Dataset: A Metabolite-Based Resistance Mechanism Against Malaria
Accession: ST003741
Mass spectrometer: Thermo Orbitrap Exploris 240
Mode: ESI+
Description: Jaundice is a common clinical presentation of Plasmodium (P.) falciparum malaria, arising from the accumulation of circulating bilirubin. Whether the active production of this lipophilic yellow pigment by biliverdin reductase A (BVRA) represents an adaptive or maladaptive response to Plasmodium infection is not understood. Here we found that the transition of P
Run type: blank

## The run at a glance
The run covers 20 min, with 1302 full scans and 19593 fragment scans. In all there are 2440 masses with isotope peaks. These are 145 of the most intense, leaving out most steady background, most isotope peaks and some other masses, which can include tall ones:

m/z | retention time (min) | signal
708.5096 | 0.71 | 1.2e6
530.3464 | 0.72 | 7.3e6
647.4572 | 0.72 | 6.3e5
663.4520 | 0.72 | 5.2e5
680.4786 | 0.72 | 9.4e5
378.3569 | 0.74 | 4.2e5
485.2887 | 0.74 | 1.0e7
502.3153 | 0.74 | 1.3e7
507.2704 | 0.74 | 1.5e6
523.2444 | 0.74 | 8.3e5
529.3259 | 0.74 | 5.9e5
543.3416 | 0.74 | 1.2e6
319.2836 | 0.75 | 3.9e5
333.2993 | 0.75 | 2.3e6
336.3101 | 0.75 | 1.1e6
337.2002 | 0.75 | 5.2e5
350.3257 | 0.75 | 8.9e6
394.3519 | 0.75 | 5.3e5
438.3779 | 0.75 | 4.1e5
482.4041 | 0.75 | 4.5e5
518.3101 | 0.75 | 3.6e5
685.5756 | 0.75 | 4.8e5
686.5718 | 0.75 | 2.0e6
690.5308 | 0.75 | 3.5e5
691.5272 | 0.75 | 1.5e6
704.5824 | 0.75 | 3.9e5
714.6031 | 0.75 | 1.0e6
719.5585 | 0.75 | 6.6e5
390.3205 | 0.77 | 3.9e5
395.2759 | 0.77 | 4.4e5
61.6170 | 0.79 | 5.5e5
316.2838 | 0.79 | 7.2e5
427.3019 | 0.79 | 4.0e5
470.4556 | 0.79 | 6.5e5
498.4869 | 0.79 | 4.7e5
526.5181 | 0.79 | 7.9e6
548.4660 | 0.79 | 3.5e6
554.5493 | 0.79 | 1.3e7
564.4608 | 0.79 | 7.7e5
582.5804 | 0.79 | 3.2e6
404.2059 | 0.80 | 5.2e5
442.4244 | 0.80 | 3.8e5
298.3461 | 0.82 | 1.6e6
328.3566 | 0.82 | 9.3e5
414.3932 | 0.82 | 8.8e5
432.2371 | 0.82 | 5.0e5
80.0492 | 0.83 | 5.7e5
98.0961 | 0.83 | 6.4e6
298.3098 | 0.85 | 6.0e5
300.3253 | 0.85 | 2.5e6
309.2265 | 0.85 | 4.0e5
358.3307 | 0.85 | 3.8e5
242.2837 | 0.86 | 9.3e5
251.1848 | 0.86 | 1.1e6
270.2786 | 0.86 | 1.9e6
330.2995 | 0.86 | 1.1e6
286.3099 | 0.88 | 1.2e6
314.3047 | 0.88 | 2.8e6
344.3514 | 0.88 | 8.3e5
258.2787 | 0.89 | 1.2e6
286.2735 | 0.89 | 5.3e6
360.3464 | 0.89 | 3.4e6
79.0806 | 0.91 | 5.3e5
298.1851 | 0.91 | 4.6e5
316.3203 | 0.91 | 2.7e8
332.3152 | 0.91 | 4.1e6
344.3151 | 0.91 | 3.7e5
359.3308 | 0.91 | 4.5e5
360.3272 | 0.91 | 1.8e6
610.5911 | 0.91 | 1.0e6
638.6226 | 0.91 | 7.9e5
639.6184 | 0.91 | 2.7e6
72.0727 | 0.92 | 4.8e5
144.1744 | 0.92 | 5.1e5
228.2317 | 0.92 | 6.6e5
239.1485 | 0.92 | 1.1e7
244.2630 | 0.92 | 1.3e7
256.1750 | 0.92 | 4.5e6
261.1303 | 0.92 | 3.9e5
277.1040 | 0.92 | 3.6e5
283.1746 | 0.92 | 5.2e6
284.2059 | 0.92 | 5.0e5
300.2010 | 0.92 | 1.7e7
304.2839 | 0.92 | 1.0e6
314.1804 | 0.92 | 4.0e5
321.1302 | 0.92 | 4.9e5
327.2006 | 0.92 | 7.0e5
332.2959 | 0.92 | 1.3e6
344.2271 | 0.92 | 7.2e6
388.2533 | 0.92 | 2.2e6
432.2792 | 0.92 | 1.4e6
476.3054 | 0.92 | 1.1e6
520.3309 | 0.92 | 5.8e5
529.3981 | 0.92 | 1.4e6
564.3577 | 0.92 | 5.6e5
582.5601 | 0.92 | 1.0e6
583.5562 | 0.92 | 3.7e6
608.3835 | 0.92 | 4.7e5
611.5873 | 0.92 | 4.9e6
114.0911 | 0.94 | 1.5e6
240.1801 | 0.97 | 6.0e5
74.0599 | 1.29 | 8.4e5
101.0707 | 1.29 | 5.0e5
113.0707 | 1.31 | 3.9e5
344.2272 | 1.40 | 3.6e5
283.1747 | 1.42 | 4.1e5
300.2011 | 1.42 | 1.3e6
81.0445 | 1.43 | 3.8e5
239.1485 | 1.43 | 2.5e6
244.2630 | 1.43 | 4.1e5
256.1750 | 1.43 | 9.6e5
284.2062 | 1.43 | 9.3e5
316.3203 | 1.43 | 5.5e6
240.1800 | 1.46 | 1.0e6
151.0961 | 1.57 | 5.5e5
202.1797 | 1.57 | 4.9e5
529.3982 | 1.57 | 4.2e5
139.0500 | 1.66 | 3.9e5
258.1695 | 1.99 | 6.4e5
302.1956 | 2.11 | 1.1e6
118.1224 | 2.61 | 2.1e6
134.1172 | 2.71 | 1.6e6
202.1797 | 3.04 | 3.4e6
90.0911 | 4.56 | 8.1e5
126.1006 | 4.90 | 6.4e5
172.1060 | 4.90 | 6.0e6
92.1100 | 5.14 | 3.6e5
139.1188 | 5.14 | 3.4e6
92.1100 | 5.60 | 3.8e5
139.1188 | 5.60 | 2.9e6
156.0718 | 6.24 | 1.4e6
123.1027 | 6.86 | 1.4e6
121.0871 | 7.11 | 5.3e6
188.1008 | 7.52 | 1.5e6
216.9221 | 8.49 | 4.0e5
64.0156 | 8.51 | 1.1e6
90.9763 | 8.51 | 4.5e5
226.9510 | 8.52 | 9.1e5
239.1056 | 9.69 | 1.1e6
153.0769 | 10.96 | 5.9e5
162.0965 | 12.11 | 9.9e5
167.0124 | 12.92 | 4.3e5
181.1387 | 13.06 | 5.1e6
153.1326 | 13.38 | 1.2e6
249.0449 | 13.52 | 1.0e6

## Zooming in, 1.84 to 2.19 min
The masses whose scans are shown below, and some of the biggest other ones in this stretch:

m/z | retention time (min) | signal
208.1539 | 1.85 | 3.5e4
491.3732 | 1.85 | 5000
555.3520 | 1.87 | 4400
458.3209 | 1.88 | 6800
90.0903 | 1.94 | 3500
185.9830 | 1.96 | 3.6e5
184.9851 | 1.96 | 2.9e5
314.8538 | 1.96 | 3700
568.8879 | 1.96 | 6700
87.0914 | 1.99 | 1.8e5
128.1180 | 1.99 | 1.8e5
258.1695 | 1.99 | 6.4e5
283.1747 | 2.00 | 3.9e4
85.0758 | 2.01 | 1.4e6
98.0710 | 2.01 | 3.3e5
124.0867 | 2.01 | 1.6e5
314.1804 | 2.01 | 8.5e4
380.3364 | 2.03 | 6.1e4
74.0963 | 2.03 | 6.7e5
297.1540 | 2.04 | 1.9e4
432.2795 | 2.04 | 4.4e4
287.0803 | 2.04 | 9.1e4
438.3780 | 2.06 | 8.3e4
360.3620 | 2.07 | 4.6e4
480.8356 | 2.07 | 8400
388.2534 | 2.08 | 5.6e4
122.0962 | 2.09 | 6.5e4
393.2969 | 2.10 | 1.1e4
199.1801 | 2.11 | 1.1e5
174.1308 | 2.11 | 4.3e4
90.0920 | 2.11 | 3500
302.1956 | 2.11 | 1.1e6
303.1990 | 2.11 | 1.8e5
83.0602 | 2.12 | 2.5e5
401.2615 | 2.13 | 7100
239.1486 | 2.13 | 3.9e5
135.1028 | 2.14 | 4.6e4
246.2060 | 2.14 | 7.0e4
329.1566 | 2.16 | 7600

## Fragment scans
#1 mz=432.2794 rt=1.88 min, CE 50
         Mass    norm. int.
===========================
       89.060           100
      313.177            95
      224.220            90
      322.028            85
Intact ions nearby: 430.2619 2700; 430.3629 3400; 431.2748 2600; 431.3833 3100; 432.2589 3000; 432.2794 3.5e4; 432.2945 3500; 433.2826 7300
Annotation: Best ion formula, uncertain: C18H42NO10+. A better scan would help confirm this. Much of the strong signal is not assigned to this ion.

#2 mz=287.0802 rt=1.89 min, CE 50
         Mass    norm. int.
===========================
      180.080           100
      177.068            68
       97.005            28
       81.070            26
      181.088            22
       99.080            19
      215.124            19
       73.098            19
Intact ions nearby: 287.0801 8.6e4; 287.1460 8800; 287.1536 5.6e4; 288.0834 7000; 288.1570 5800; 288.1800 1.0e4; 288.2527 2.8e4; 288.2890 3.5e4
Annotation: Best ion formula, uncertain: C9H21O6P2+. Much of the strong signal is not assigned to this ion.

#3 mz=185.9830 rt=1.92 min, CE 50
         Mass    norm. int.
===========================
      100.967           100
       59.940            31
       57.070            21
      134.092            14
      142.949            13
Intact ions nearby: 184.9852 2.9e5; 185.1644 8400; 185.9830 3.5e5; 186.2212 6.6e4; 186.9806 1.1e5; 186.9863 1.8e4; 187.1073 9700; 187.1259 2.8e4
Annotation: Likely inorganic or metal-containing ion. A better scan would help confirm this. Estimated probability 0.78.

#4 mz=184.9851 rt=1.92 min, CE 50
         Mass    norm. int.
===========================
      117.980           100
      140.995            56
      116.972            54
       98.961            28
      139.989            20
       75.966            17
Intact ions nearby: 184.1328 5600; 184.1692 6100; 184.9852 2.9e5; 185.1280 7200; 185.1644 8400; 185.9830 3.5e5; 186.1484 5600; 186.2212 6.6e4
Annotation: Likely inorganic or metal-containing ion. Estimated probability 0.80.

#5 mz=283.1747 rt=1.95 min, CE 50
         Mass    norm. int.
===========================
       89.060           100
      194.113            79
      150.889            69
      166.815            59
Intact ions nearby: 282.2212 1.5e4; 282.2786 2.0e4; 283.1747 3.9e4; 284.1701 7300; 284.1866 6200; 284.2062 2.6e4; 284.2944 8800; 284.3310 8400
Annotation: Best ion formula, uncertain: C12H27O7+.

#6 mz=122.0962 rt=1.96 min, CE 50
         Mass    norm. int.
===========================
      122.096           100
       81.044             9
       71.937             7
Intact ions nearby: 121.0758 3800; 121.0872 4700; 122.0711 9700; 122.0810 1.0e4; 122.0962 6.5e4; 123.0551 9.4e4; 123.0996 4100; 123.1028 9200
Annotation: Composition C8H12N+; not identified further. A better scan would help confirm this.

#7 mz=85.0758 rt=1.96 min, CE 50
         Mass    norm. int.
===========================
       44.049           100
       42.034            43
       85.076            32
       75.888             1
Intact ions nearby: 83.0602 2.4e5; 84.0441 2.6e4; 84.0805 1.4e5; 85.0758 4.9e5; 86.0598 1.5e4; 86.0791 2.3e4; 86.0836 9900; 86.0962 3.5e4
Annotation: Composition C4H9N2+; not identified further. Estimated probability 0.98.
Assigned peaks: 42.034 = C2H4N+ (loss of C2H5N); 44.049 = C2H6N+ (loss of C2H3N); 85.076 = precursor

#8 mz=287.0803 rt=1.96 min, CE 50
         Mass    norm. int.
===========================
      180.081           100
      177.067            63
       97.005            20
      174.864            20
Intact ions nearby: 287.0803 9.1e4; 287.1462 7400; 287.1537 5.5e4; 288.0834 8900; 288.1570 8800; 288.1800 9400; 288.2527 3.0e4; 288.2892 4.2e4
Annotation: Best ion formula, uncertain: C9H21O6P2+. A better scan would help confirm this. Much of the strong signal is not assigned to this ion.

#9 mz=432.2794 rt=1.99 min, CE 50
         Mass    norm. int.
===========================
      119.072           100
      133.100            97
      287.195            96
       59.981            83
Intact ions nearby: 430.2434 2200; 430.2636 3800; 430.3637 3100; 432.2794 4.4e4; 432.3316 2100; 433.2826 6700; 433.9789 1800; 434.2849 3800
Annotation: Best ion formula, uncertain: C18H42NO10+. A better scan would help confirm this.

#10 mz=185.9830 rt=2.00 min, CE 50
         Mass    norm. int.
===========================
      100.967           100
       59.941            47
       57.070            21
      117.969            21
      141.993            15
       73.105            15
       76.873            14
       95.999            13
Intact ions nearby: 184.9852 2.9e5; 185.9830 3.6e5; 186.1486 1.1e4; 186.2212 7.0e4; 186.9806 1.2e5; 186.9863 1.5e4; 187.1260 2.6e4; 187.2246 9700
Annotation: Likely inorganic or metal-containing ion. Estimated probability 0.80.

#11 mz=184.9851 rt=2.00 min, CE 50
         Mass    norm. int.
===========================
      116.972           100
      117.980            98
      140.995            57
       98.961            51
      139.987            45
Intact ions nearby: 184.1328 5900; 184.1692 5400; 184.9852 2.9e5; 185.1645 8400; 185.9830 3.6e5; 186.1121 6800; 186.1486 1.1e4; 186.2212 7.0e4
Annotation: Likely inorganic or metal-containing ion. Estimated probability 0.80.

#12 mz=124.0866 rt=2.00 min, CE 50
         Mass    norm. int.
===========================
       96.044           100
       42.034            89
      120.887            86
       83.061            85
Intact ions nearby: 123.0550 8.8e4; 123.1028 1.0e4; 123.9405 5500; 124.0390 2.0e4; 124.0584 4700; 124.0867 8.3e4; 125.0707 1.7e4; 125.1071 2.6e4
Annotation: Best ion formula, uncertain: C6H10N3+.

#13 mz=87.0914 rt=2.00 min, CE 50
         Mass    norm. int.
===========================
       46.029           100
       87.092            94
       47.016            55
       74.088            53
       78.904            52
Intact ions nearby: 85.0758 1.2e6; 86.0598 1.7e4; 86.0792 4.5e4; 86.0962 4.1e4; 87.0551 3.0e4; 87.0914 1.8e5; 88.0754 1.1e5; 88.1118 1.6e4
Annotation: Composition C4H11N2+; not identified further. A better scan would help confirm this. Much of the strong signal is not assigned to this ion.

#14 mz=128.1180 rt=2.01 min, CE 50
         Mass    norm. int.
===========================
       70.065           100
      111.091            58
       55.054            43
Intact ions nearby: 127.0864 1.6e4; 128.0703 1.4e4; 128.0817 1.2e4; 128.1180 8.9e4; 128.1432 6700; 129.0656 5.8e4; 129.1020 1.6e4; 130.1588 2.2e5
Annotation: Ion C6H14N3+, likely [M+H]+ of C6H13N3; structure open. Estimated probability 0.82.
Assigned peaks: 55.054 = C4H7+ (loss of C2H7N3); 70.065 = C4H8N+ (loss of C2H6N2); 111.091 = C6H11N2+ (loss of NH3)

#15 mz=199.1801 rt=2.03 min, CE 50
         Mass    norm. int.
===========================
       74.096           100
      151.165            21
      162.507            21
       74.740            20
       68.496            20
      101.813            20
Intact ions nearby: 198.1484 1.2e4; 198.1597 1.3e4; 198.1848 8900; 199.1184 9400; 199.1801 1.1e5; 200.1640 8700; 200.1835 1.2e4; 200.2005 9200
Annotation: Composition C11H23N2O+; not identified further. A better scan would help confirm this. Much of the strong signal is not assigned to this ion.

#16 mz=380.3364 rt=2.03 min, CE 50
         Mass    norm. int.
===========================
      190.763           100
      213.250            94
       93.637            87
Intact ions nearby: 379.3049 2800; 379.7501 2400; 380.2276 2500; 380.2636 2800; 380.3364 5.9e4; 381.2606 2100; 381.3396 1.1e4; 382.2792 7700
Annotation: Best ion formula, uncertain: C20H46NO5+. A better scan would help confirm this. Much of the strong signal is not assigned to this ion.

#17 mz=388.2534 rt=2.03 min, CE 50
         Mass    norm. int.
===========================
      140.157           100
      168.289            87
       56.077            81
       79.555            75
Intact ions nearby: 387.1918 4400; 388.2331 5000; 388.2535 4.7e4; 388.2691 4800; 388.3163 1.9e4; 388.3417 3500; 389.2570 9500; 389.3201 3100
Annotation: Best ion formula, uncertain: C16H38NO9+. A better scan would help confirm this. Much of the strong signal is not assigned to this ion.

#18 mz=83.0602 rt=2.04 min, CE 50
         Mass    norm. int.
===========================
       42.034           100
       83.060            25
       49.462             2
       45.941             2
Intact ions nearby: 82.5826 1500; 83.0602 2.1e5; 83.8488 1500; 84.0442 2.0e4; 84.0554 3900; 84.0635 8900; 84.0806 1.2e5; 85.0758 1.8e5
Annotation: Composition C4H7N2+; not identified further. A better scan would help confirm this. Estimated probability 0.98.
Assigned peaks: 42.034 = C2H4N+ (loss of C2H3N); 83.060 = precursor

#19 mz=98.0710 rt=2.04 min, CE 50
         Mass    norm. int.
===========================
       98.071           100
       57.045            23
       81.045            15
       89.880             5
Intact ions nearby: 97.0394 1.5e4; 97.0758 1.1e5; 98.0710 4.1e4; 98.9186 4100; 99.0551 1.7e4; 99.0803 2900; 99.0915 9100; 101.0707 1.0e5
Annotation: Composition C4H8N3+; not identified further. Estimated probability 0.99.
Assigned peaks: 57.045 = C2H5N2+ (loss of C2H3N); 81.045 = C4H5N2+ (loss of NH3); 98.071 = precursor

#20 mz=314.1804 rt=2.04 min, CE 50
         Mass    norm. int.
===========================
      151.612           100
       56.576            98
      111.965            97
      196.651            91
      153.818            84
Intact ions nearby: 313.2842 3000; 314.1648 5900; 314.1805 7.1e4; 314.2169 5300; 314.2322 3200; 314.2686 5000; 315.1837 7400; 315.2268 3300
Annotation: Best ion formula, uncertain: C12H28NO8+. A better scan would help confirm this. Much of the strong signal is not assigned to this ion.

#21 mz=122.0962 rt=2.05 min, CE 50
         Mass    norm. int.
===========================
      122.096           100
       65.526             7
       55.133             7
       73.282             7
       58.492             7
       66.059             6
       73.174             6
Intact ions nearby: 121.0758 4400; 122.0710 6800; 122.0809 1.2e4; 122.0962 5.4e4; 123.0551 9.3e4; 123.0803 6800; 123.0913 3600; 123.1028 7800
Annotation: Best ion formula, uncertain: C8H12N+. A better scan would help confirm this.

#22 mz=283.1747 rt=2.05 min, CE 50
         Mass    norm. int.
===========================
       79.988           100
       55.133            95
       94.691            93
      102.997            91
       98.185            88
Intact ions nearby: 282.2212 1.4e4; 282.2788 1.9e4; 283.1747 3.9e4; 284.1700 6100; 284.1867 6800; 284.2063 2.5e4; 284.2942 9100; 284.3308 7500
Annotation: Best ion formula, uncertain: C12H27O7+. A better scan would help confirm this. Much of the strong signal is not assigned to this ion.

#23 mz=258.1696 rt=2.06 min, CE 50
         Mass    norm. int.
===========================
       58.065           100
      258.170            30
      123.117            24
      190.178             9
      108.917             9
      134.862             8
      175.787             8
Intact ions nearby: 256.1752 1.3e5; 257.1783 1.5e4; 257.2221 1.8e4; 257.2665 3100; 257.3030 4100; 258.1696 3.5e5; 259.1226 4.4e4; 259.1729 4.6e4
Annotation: Best ion formula, uncertain: C13H24NO4+. Estimated probability 0.65.
Assigned peaks: 58.065 = C3H8N+; 123.117 = C9H15+; 258.170 = precursor

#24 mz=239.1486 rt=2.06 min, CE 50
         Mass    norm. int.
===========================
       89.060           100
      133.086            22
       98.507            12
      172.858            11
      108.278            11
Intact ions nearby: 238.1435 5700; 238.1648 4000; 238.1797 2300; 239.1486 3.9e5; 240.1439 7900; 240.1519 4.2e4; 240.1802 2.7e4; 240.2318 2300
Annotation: Composition C10H23O6+; not identified further. Estimated probability 0.98.
Ranked candidates for C10H22O6 [M+H]+: pentaethylene glycol, OCCOCCOCCOCCOCCO 0.31; none of these 0.69
Assigned peaks: 89.060 = C4H9O2+; 133.086 = C6H13O3+

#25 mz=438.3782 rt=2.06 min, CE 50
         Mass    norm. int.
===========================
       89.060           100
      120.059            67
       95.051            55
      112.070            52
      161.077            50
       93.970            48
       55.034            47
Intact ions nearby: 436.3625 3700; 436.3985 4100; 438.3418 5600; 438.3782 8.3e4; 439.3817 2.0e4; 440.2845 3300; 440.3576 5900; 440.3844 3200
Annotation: Best ion formula, uncertain: C23H52NO6+. A better scan would help confirm this. Much of the strong signal is not assigned to this ion.

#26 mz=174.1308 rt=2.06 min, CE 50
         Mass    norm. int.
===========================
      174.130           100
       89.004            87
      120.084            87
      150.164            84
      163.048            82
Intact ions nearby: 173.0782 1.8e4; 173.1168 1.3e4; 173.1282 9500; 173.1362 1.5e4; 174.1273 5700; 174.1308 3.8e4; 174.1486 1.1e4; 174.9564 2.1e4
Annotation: Best ion formula, uncertain: C9H20NS+. A better scan would help confirm this. Much of the strong signal is not assigned to this ion.

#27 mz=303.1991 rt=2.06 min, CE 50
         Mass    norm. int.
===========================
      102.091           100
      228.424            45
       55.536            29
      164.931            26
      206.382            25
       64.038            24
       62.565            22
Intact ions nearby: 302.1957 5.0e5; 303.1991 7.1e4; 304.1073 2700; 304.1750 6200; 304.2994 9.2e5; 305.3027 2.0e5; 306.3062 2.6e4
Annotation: Composition C15H28NO5+; not identified further. What was isolated is the M+1 isotope of that ion.

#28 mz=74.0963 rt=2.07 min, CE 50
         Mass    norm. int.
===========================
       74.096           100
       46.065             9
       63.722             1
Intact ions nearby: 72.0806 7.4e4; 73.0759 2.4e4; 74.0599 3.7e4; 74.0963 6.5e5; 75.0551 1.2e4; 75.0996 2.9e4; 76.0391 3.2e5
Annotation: Composition C4H12N+; not identified further. Estimated probability 0.98. Likely class: Organonitrogen compounds. A better scan would help confirm this.
Assigned peaks: 46.065 = C2H8N+ (loss of C2H4); 74.096 = precursor

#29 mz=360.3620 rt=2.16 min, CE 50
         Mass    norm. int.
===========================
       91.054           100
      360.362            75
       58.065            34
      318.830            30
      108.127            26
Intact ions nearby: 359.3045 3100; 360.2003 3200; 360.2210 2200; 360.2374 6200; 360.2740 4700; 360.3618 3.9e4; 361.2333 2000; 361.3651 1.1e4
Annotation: Composition C25H46N+; not identified further. Estimated probability 1.00. Likely class: Benzene and substituted derivatives.
Assigned peaks: 58.065 = C3H8N+; 91.054 = C7H7+; 360.362 = precursor

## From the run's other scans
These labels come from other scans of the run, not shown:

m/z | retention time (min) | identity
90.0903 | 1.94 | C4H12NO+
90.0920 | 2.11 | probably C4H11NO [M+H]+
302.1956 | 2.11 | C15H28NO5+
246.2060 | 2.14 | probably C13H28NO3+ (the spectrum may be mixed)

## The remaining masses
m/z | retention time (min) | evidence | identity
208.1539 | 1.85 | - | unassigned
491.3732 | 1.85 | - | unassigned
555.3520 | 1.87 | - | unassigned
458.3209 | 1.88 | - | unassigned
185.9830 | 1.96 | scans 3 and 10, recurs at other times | probably an inorganic or metal-containing ion (perhaps background, or a peak's tail)
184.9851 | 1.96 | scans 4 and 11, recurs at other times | probably an inorganic or metal-containing ion (perhaps background, or a peak's tail)
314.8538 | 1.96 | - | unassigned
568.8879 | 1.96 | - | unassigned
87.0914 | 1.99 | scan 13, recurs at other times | probably C4H11N2+ (the spectrum may be mixed) (perhaps background, or a peak's tail)
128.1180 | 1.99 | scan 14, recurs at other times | probably C6H13N3 [M+H]+ (perhaps background, or a peak's tail)
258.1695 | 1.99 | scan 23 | tentatively C13H24NO4+
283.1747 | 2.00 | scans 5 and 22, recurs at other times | tentatively C12H27O7+ (perhaps background, or a peak's tail)
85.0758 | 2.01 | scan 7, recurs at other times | C4H9N2+ (perhaps background, or a peak's tail)
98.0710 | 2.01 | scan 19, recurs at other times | C4H8N3+ (perhaps background, or a peak's tail)
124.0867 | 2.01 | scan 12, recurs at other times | tentatively C6H10N3+ (perhaps background, or a peak's tail)
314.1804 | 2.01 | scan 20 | tentatively C12H28NO8+ (the spectrum may be mixed)
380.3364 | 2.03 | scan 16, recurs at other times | tentatively C20H46NO5+ (the spectrum may be mixed) (perhaps background, or a peak's tail)
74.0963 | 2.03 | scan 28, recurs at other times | probably C4H12N+ (perhaps background, or a peak's tail)
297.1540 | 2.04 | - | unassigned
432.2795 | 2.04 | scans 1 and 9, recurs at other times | tentatively C18H42NO10+ (the spectrum may be mixed) (perhaps background, or a peak's tail)
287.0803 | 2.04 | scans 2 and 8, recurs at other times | tentatively C9H21O6P2+ (the spectrum may be mixed) (perhaps background, or a peak's tail)
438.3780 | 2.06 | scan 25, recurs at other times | tentatively C23H52NO6+ (the spectrum may be mixed) (perhaps background, or a peak's tail)
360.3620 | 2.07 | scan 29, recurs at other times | C25H46N+ (perhaps background, or a peak's tail)
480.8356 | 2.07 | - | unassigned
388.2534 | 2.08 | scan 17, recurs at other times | tentatively C16H38NO9+ (the spectrum may be mixed) (perhaps background, or a peak's tail)
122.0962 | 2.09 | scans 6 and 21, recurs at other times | probably C8H12N+ (perhaps background, or a peak's tail)
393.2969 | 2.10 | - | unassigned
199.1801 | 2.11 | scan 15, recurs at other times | probably C11H23N2O+ (the spectrum may be mixed) (perhaps background, or a peak's tail)
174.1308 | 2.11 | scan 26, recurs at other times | tentatively C9H20NS+ (the spectrum may be mixed) (perhaps background, or a peak's tail)
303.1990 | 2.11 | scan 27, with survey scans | probably an isotope peak of 302.1956
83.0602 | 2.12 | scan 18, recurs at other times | probably C4H7N2+ (perhaps background, or a peak's tail)
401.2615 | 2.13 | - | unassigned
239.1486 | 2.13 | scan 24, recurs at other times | C10H23O6+ (perhaps background, or a peak's tail)
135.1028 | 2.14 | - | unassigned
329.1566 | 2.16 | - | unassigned